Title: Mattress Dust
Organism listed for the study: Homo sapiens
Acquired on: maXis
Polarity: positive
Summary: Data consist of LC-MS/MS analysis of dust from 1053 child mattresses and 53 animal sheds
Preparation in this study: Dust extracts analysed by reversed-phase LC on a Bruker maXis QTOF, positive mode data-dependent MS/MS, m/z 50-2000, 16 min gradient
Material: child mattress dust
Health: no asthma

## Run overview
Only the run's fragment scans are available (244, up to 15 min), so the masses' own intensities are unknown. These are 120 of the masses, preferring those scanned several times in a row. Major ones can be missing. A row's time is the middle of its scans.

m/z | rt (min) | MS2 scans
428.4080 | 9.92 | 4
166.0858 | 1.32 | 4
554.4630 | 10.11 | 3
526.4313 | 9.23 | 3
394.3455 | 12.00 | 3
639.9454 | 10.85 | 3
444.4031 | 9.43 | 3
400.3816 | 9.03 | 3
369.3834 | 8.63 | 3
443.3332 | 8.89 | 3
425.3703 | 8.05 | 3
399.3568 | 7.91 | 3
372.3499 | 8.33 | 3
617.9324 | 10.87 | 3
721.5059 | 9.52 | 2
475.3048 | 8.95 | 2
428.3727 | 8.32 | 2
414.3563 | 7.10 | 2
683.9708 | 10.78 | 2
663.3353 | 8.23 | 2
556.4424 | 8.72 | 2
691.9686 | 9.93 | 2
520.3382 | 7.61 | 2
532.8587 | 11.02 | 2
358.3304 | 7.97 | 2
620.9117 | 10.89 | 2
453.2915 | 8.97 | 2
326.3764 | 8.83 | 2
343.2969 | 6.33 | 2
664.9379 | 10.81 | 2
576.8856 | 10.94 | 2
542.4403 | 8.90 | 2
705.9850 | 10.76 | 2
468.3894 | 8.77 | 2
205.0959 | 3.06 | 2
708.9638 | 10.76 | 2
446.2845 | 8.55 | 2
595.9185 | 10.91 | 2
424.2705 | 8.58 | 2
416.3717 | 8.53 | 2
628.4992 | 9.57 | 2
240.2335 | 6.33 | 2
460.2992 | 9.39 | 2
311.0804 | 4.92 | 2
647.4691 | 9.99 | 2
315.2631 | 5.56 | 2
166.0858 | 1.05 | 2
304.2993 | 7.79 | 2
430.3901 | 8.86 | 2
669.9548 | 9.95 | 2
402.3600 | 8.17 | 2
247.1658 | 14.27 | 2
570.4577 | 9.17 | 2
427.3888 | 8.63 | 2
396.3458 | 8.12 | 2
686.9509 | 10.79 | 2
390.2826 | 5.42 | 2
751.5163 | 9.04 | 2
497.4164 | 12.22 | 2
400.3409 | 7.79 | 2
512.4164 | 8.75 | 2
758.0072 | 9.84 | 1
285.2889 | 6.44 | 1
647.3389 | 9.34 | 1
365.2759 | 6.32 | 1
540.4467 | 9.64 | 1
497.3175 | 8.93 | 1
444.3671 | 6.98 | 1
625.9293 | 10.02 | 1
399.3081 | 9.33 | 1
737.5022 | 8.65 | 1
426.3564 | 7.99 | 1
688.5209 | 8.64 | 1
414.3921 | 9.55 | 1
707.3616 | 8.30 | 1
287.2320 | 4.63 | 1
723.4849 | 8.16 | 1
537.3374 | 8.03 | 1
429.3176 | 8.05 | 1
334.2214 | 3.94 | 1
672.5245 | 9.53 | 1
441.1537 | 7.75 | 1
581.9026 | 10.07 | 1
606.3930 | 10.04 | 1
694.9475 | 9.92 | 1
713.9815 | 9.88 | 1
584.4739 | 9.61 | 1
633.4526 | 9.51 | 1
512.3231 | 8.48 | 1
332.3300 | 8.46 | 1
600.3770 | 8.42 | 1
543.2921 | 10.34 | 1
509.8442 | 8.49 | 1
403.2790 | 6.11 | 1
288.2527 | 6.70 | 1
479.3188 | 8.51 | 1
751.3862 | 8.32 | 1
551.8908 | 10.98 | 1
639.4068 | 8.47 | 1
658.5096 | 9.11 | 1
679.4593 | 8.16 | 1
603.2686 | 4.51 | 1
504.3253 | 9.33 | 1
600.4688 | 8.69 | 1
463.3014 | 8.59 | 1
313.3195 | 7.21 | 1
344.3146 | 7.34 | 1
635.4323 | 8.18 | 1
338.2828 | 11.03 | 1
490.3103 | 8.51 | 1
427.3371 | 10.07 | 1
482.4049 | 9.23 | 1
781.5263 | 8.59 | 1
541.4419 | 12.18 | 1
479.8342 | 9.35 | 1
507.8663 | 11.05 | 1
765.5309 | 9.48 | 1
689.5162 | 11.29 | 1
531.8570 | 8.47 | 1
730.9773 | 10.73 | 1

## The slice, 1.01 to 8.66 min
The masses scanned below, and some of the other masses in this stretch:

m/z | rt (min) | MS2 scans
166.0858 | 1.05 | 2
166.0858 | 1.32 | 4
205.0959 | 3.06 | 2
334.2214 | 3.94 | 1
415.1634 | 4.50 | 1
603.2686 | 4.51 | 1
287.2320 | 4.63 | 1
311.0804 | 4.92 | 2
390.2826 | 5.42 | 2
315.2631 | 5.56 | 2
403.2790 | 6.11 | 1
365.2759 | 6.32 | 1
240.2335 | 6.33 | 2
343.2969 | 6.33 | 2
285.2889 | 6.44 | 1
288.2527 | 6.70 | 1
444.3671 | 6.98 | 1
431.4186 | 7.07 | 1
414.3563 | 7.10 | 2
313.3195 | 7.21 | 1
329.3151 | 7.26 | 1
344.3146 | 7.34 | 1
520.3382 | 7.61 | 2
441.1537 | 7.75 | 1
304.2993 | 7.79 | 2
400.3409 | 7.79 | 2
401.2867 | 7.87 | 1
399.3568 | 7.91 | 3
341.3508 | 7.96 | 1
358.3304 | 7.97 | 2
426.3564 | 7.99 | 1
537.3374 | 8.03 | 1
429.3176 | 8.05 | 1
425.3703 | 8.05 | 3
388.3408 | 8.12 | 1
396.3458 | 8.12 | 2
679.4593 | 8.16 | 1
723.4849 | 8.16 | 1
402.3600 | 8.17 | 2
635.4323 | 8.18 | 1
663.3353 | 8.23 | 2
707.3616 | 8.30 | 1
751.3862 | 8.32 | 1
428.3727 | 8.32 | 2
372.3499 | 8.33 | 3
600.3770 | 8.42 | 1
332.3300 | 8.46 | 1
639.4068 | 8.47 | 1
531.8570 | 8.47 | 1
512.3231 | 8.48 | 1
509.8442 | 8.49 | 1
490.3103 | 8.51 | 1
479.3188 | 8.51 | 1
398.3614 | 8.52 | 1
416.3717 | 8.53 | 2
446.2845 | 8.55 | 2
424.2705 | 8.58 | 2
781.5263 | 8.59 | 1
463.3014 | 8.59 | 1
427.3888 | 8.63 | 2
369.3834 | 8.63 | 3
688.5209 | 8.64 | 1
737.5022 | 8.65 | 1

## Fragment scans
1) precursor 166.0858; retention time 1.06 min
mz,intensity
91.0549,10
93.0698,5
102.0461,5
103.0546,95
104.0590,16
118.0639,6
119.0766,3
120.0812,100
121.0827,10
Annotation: [M+H]+ of C9H11NO2; best candidate, uncertain: Phenylalanine, NC(Cc1ccccc1)C(=O)O. Estimated probability 0.67.
Candidates for C9H11NO2 [M+H]+, with the chance of each:
  Phenylalanine, NC(Cc1ccccc1)C(=O)O (0.67)
  none of these (0.33)
Peaks:
  91.0549 C7H7+ loss of C2H5NO2
  93.0698 C7H9+ loss of C2H3NO2
  103.0546 C8H7+ loss of CH5NO2
  118.0639 C8H8N+ loss of CH4O2
  120.0812 C8H10N+ loss of CH2O2

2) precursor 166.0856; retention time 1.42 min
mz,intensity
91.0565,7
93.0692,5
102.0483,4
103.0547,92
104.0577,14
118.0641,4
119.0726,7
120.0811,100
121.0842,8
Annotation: [M+H]+ of C9H11NO2; best candidate, uncertain: Phenylalanine, NC(Cc1ccccc1)C(=O)O. Estimated probability 0.67.
Candidates for C9H11NO2 [M+H]+, with the chance of each:
  Phenylalanine, NC(Cc1ccccc1)C(=O)O (0.67)
  none of these (0.33)
Peaks:
  93.0692 C7H9+ loss of C2H3NO2
  103.0547 C8H7+ loss of CH5NO2
  120.0811 C8H10N+ loss of CH2O2

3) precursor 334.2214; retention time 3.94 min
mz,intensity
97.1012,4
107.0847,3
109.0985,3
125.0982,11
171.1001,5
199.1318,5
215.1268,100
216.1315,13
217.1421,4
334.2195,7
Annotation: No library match. Tentative formulas, best first: C16H32NO6+ 0.56. Under C16H32NO6+: assigned ions: 215.1268 C11H19O4+, 199.1318 C11H19O3+, 171.1001 C9H15O3+.

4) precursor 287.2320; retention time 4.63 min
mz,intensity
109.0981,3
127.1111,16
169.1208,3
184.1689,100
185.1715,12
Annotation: Likely carboxymethyl-dimethyl-[3-(octanoylamino)propyl]azanium, CCCCCCCC(=O)NCCC[N+](C)(C)CC(=O)[O-] (C15H30N2O3, [M+H]+). Estimated probability 0.82.
Candidates for C15H30N2O3 [M+H]+, with the chance of each:
  carboxymethyl-dimethyl-[3-(octanoylamino)propyl]azanium, CCCCCCCC(=O)NCCC[N+](C)(C)CC(=O)[O-] (0.82)
  none of these (0.18)
Peaks:
  127.1111 C8H15O+
  184.1689 C11H22NO+

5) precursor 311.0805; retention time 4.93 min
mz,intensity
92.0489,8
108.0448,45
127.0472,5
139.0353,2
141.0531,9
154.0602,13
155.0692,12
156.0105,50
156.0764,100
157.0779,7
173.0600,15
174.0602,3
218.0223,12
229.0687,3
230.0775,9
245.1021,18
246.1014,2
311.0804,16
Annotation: Likely Sulfadimethoxine, COc1cc(NS(=O)(=O)c2ccc(N)cc2)nc(OC)n1 (C12H14N4O4S, [M+H]+). Estimated probability 0.78. Class: Benzene and substituted derivatives.
Candidates for C12H14N4O4S [M+H]+, with the chance of each:
  Sulfadimethoxine, COc1cc(NS(=O)(=O)c2ccc(N)cc2)nc(OC)n1 (0.78)
  sulphamoprine, COc1cc(OC)nc(NS(=O)(=O)c2ccc(N)cc2)n1 (0.09)
  Sulfadoxine, COc1ncnc(NS(=O)(=O)c2ccc(N)cc2)c1OC (0.05)
  none of these (0.08)
Peaks:
  92.0489 C6H6N+
  108.0448 C6H6NO+
  154.0602 C6H8N3O2+
  155.0692 C8H11O3+
  156.0105 C6H6NO2S+
  156.0764 C6H10N3O2+
  218.0223 C6H8N3O4S+ loss of C6H7N
  245.1021 C12H13N4O2+ loss of H2O2S
  311.0804 C12H15N4O4S+ precursor

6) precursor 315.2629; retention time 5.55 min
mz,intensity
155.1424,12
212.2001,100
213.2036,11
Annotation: [M+H]+ of C17H34N2O3; best candidate, uncertain: 2-[3-(decanoylamino)propyl-dimethylazaniumyl]acetate, CCCCCCCCCC(=O)NCCC[N+](C)(C)CC(=O)[O-]. Estimated probability 0.54.
Candidates for C17H34N2O3 [M+H]+, with the chance of each:
  2-[3-(decanoylamino)propyl-dimethylazaniumyl]acetate, CCCCCCCCCC(=O)NCCC[N+](C)(C)CC(=O)[O-] (0.54)
  none of these (0.46)
Peaks:
  155.1424 C10H19O+
  212.2001 C13H26NO+

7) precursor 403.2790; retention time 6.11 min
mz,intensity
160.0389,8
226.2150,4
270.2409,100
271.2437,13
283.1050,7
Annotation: Best ion formula, uncertain: C20H39N2O6+. Estimated probability 0.52.
Candidates for C20H38N2O6 [M+H]+, with the chance of each:
  CCCCCCCCCCCC(=O)N(CCO)CCN(CC(=O)O)CC(=O)O (0.43)
  none of these (0.57)
Peaks:
  160.0389 C9H6NO2+
  270.2409 C16H32NO2+

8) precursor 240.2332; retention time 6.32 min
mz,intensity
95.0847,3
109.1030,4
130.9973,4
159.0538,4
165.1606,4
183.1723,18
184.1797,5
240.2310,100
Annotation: Best ion formula, uncertain: C15H30NO+. This scan alone may not settle the call. Estimated probability 0.89.
Peaks:
  95.0847 C7H11+
  109.1030 C8H13+
  183.1723 C12H23O+ loss of C3H7N
  240.2310 C15H30NO+ precursor

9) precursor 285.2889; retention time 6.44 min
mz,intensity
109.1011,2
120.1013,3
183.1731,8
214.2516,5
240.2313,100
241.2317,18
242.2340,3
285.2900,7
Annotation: Likely N-[3-(Dimethylamino)propyl]dodecanamide, CCCCCCCCCCCC(=O)NCCCN(C)C or a close isomer (C17H36N2O, [M+H]+). Estimated probability 0.90. Class: Fatty Acyls.
Peaks:
  183.1731 C12H23O+
  214.2516 C14H32N+ loss of C3H5NO
  240.2313 C15H30NO+ loss of C2H7N
  285.2900 C17H37N2O+ precursor

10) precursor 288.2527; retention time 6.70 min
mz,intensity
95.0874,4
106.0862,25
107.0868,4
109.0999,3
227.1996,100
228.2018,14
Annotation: Tentatively Lauryl diethanolamide, CCCCCCCCCCCC(=O)N(CCO)CCO or a related isomer (C16H33NO3, [M+H]+). Estimated probability 0.56. Class: Fatty Acyls.
Peaks:
  106.0862 C4H12NO2+
  227.1996 C14H27O2+ loss of C2H7NO

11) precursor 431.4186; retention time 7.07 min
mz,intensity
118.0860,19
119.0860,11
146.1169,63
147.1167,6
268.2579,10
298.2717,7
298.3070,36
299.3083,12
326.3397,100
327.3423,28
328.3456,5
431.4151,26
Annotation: Likely CCCCCCCCCCCCCCCCN(CCO)CCCN(CCO)CCO or a close isomer (C25H54N2O3, [M+H]+). Estimated probability 0.72. Class: Organonitrogen compounds.
Peaks:
  118.0860 C5H12NO2+
  119.0860 C9H11+
  146.1169 C7H16NO2+
  147.1167 C11H15+
  298.3070 C19H40NO+
  326.3397 C21H44NO+

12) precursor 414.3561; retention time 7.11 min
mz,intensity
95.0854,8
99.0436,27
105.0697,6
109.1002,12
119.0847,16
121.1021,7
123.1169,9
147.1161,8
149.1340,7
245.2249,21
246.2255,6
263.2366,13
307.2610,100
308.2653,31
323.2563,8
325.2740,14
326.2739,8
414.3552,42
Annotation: Best ion formula, uncertain: C24H48NO4+. Much of the strong signal is not assigned to this ion.

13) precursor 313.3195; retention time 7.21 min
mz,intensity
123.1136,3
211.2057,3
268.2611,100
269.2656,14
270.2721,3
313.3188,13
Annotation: Likely N-[3-(dimethylamino)propyl]tetradecanamide, CCCCCCCCCCCCCC(=O)NCCCN(C)C or a close isomer (C19H40N2O, [M+H]+). Estimated probability 0.81. Class: Fatty Acyls.
Peaks:
  268.2611 C17H34NO+ loss of C2H7N
  313.3188 C19H41N2O+ precursor

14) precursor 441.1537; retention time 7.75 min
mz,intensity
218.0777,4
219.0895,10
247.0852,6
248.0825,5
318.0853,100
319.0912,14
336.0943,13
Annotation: Likely formula C25H20N4O4 ([M+H]+, ion C25H21N4O4+). Estimated probability 0.80.
Candidates for C25H20N4O4 [M+H]+, with the chance of each:
  COc1ccccc1NC(=O)c1cc2ccccc2c(N=Nc2ccc(C(N)=O)cc2)c1O (0.35)
  none of these (0.65)
Peaks:
  248.0825 C15H10N3O+
  318.0853 C18H12N3O3+
  336.0943 C18H14N3O4+

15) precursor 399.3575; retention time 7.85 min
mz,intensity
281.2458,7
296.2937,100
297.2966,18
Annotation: Likely pendecamaine, CCCCCCCCCCCCCCCC(=O)NCCC[N+](C)(C)CC(=O)[O-] or a close isomer (C23H46N2O3, [M+H]+). Estimated probability 0.80. Class: Carboxylic acids and derivatives.
Peaks:
  281.2458 C18H33O2+
  296.2937 C19H38NO+

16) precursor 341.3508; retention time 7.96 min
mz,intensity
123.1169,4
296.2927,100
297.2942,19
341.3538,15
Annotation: Likely formula C21H44N2O ([M+H]+, ion C21H45N2O+). Estimated probability 0.90. Class: Fatty Acyls. This scan alone may not settle the call.
Candidates for C21H44N2O [M+H]+, with the chance of each:
  N-[3-(dimethylamino)propyl]hexadecanamide, CCCCCCCCCCCCCCCC(=O)NCCCN(C)C (0.41)
  N-[2-(dimethylamino)ethyl]-N-methylhexadecanamide, CCCCCCCCCCCCCCCC(=O)N(C)CCN(C)C (0.04)
  N-[2-(dimethylamino)ethyl]heptadecanamide, CCCCCCCCCCCCCCCCC(=O)NCCN(C)C (0.04)
  none of these (0.51)
Peaks:
  123.1169 C9H15+
  296.2927 C19H38NO+ loss of C2H7N
  341.3538 C21H45N2O+ precursor

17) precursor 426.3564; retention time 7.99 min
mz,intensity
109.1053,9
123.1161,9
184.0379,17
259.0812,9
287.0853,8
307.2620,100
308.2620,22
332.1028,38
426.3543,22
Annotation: Best ion formula, uncertain: C25H48NO4+. Estimated probability 0.63.
Peaks:
  123.1161 C9H15+
  307.2620 C20H35O2+
  426.3543 C25H48NO4+ precursor

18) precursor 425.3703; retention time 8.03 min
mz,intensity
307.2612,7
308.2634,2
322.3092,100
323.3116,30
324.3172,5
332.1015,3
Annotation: Tentatively CCCCCCCCC=CCCCCCCCC(=O)NCCC[N+](C)(C)CC(=O)[O-] or a related isomer (C25H48N2O3, [M+H]+). Estimated probability 0.69.
Peaks:
  307.2612 C20H35O2+
  322.3092 C21H40NO+

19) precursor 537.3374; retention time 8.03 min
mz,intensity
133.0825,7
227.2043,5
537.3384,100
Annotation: Best ion formula, uncertain: C28H50NaO8+. This scan alone may not settle the call.

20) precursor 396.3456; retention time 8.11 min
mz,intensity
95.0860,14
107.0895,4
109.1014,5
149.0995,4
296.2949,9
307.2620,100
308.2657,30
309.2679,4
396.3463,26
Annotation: Best ion formula, uncertain: C24H46NO3+. Estimated probability 0.63.
Candidates for C24H46NO3 [M]+, with the chance of each:
  CCCCCC=CCC=CCCCCCCCC(=O)OCC[N+](C)(C)CCO (in silico) (0.16)
  none of these (0.84)
Peaks:
  95.0860 C7H11+
  109.1014 C8H13+
  296.2949 C19H38NO+
  307.2620 C20H35O2+ loss of C4H11NO
  396.3463 C24H46NO3+ precursor

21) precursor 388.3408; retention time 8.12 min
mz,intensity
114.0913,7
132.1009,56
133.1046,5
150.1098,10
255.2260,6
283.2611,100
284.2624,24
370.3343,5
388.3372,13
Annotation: Likely 2-[bis(2-hydroxyethyl)amino]ethyl hexadecanoate, CCCCCCCCCCCCCCCC(=O)OCCN(CCO)CCO or a close isomer (C22H45NO4, [M+H]+). Estimated probability 0.71. Class: Fatty Acyls.
Peaks:
  114.0913 C6H12NO+
  132.1009 C6H14NO2+
  283.2611 C18H35O2+
  370.3343 C22H44NO3+ loss of H2O

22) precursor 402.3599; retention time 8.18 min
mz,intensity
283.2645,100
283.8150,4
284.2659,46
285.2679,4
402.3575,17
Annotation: Likely 2-hexadecanoyloxyethyl-bis(2-hydroxyethyl)-methylazanium, CCCCCCCCCCCCCCCC(=O)OCC[N+](C)(CCO)CCO or a close isomer (C23H48NO4, [M]+). Estimated probability 0.70.
Peaks:
  283.2645 C18H35O2+
  402.3575 C23H48NO4+ precursor

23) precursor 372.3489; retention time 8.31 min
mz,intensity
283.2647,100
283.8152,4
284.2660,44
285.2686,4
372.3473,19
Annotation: Tentatively 2-hexadecanoyloxyethyl-(2-hydroxyethyl)-dimethylazanium, CCCCCCCCCCCCCCCC(=O)OCC[N+](C)(C)CCO or a related isomer (C22H46NO3, [M]+). Estimated probability 0.63. Class: Organonitrogen compounds.
Peaks:
  283.2647 C18H35O2+ loss of C4H11NO
  372.3473 C22H46NO3+ precursor

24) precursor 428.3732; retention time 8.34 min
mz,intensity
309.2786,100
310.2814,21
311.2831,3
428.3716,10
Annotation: Tentatively CCCCCCCCC=CCCCCCCCC(=O)OCC[N+](C)(CCO)CCO or a related isomer (C25H50NO4, [M]+). Estimated probability 0.59.
Peaks:
  309.2786 C20H37O2+
  428.3716 C25H50NO4+ precursor

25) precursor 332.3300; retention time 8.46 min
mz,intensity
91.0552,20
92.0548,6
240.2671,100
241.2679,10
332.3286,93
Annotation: Tentatively dodecyl-[(4-ethylphenyl)methyl]-dimethylazanium, CCCCCCCCCCCC[N+](C)(C)Cc1ccc(CC)cc1 or a related isomer (C23H42N, [M]+). This scan alone may not settle the call. Estimated probability 0.54.
Peaks:
  91.0552 C7H7+
  240.2671 C16H34N+ loss of C7H8
  332.3286 C23H42N+ precursor

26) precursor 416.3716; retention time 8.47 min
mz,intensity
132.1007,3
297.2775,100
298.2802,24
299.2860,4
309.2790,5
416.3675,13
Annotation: Best ion formula, uncertain: C24H50NO4+. Estimated probability 0.75.
Candidates for C24H50NO4 [M]+, with the chance of each:
  CCCCCCCCCCCCCCCCC(=O)OCC[N+](C)(CCO)CCO (in silico) (0.11)
  none of these (0.89)
Peaks:
  297.2775 C19H37O2+

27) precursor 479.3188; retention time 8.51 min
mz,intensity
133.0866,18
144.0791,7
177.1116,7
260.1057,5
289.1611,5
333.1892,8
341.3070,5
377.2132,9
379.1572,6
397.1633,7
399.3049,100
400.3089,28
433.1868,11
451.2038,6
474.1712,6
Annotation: Best ion formula, uncertain: C33H40N3+. The selected precursor is its M+1 isotope peak.

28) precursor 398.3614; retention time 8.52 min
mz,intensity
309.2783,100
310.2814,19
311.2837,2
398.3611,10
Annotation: Tentatively CCCCCCCCC=CCCCCCCCC(=O)OCC[N+](C)(C)CCO or a related isomer (C24H48NO3, [M]+). Estimated probability 0.58. Class: Fatty Acyls.
Peaks:
  309.2783 C20H37O2+ loss of C4H11NO
  398.3611 C24H48NO3+ precursor

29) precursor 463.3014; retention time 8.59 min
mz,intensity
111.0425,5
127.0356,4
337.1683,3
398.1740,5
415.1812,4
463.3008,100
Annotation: Best ion formula, uncertain: C25H44NaO6+. Another ion of the same compound would help confirm this.

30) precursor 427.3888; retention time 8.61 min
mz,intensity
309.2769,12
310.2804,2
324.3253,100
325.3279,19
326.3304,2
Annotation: Tentatively carboxymethyl-dimethyl-[3-(octadecanoylamino)propyl]azanium, CCCCCCCCCCCCCCCCCC(=O)NCCC[N+](C)(C)CC(=O)[O-] or a related isomer (C25H50N2O3, [M+H]+). Estimated probability 0.69.
Peaks:
  309.2769 C20H37O2+
  324.3253 C21H42NO+

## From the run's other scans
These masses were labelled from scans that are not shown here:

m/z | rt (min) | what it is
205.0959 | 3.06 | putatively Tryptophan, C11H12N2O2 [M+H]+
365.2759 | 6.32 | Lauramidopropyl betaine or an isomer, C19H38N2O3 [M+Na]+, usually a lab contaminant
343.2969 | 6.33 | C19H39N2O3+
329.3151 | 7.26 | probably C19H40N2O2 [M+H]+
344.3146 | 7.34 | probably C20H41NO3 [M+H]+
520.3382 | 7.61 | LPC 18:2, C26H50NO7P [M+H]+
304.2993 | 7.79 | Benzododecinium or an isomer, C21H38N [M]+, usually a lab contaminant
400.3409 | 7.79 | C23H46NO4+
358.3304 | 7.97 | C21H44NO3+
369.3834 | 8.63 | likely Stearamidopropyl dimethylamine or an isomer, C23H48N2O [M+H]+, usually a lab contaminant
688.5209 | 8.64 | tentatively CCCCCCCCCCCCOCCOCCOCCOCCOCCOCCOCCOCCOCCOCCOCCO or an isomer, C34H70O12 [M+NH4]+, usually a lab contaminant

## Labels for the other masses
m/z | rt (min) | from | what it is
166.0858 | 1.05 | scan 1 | tentatively Phenylalanine, C9H11NO2 [M+H]+
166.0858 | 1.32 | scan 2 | tentatively Phenylalanine, C9H11NO2 [M+H]+
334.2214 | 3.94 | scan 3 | unknown
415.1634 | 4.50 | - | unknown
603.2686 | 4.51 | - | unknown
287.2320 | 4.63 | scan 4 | likely carboxymethyl-dimethyl-[3-(octanoylamino)propyl]azanium, C15H30N2O3 [M+H]+, usually a lab contaminant
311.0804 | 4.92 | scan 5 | likely Sulfadimethoxine, C12H14N4O4S [M+H]+, often an added standard
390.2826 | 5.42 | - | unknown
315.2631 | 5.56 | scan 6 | tentatively 2-[3-(decanoylamino)propyl-dimethylazaniumyl]acetate, C17H34N2O3 [M+H]+, usually a lab contaminant
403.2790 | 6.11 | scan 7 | tentatively C20H39N2O6+
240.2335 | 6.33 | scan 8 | tentatively C15H30NO+
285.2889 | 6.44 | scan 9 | likely N-[3-(Dimethylamino)propyl]dodecanamide or an isomer, C17H36N2O [M+H]+, usually a lab contaminant
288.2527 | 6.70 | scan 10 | tentatively Lauryl diethanolamide or an isomer, C16H33NO3 [M+H]+, usually a lab contaminant
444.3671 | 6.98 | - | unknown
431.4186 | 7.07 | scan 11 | likely CCCCCCCCCCCCCCCCN(CCO)CCCN(CCO)CCO or an isomer, C25H54N2O3 [M+H]+
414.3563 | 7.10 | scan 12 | tentatively C24H48NO4+ (the spectrum may be mixed)
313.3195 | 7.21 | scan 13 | likely N-[3-(dimethylamino)propyl]tetradecanamide or an isomer, C19H40N2O [M+H]+, usually a lab contaminant
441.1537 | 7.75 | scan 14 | probably C25H20N4O4 [M+H]+
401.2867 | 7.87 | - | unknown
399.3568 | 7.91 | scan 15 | likely pendecamaine or an isomer, C23H46N2O3 [M+H]+, usually a lab contaminant
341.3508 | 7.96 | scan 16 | probably C21H44N2O [M+H]+
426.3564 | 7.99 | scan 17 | tentatively C25H48NO4+
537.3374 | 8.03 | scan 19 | tentatively C28H50NaO8+
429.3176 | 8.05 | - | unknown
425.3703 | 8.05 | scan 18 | tentatively CCCCCCCCC=CCCCCCCCC(=O)NCCC[N+](C)(C)CC(=O)[O-] or an isomer, C25H48N2O3 [M+H]+, usually a lab contaminant
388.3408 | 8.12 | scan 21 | likely 2-[bis(2-hydroxyethyl)amino]ethyl hexadecanoate or an isomer, C22H45NO4 [M+H]+, usually a lab contaminant
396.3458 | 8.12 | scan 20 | tentatively C24H46NO3+
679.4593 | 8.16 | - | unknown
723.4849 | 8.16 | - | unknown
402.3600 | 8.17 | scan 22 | likely 2-hexadecanoyloxyethyl-bis(2-hydroxyethyl)-methylazanium or an isomer, C23H48NO4 [M]+, usually a lab contaminant
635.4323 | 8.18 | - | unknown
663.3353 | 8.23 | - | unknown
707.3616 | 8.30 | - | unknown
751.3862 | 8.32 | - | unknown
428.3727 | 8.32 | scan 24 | tentatively CCCCCCCCC=CCCCCCCCC(=O)OCC[N+](C)(CCO)CCO or an isomer, C25H50NO4 [M]+, usually a lab contaminant
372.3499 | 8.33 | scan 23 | tentatively 2-hexadecanoyloxyethyl-(2-hydroxyethyl)-dimethylazanium or an isomer, C22H46NO3 [M]+
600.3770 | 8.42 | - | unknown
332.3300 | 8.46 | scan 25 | tentatively dodecyl-[(4-ethylphenyl)methyl]-dimethylazanium or an isomer, C23H42N [M]+, usually a lab contaminant
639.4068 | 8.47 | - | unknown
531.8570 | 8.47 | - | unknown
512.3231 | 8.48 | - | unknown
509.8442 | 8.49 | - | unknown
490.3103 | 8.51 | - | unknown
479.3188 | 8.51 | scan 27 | perhaps an isotope peak of C33H40N3+
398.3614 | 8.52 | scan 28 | tentatively CCCCCCCCC=CCCCCCCCC(=O)OCC[N+](C)(C)CCO or an isomer, C24H48NO3 [M]+, usually a lab contaminant
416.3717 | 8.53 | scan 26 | tentatively C24H50NO4+
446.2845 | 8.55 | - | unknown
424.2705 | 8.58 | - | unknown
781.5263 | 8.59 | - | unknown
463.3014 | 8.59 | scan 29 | tentatively C25H44NaO6+
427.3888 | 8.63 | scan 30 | tentatively carboxymethyl-dimethyl-[3-(octadecanoylamino)propyl]azanium or an isomer, C25H50N2O3 [M+H]+, usually a lab contaminant
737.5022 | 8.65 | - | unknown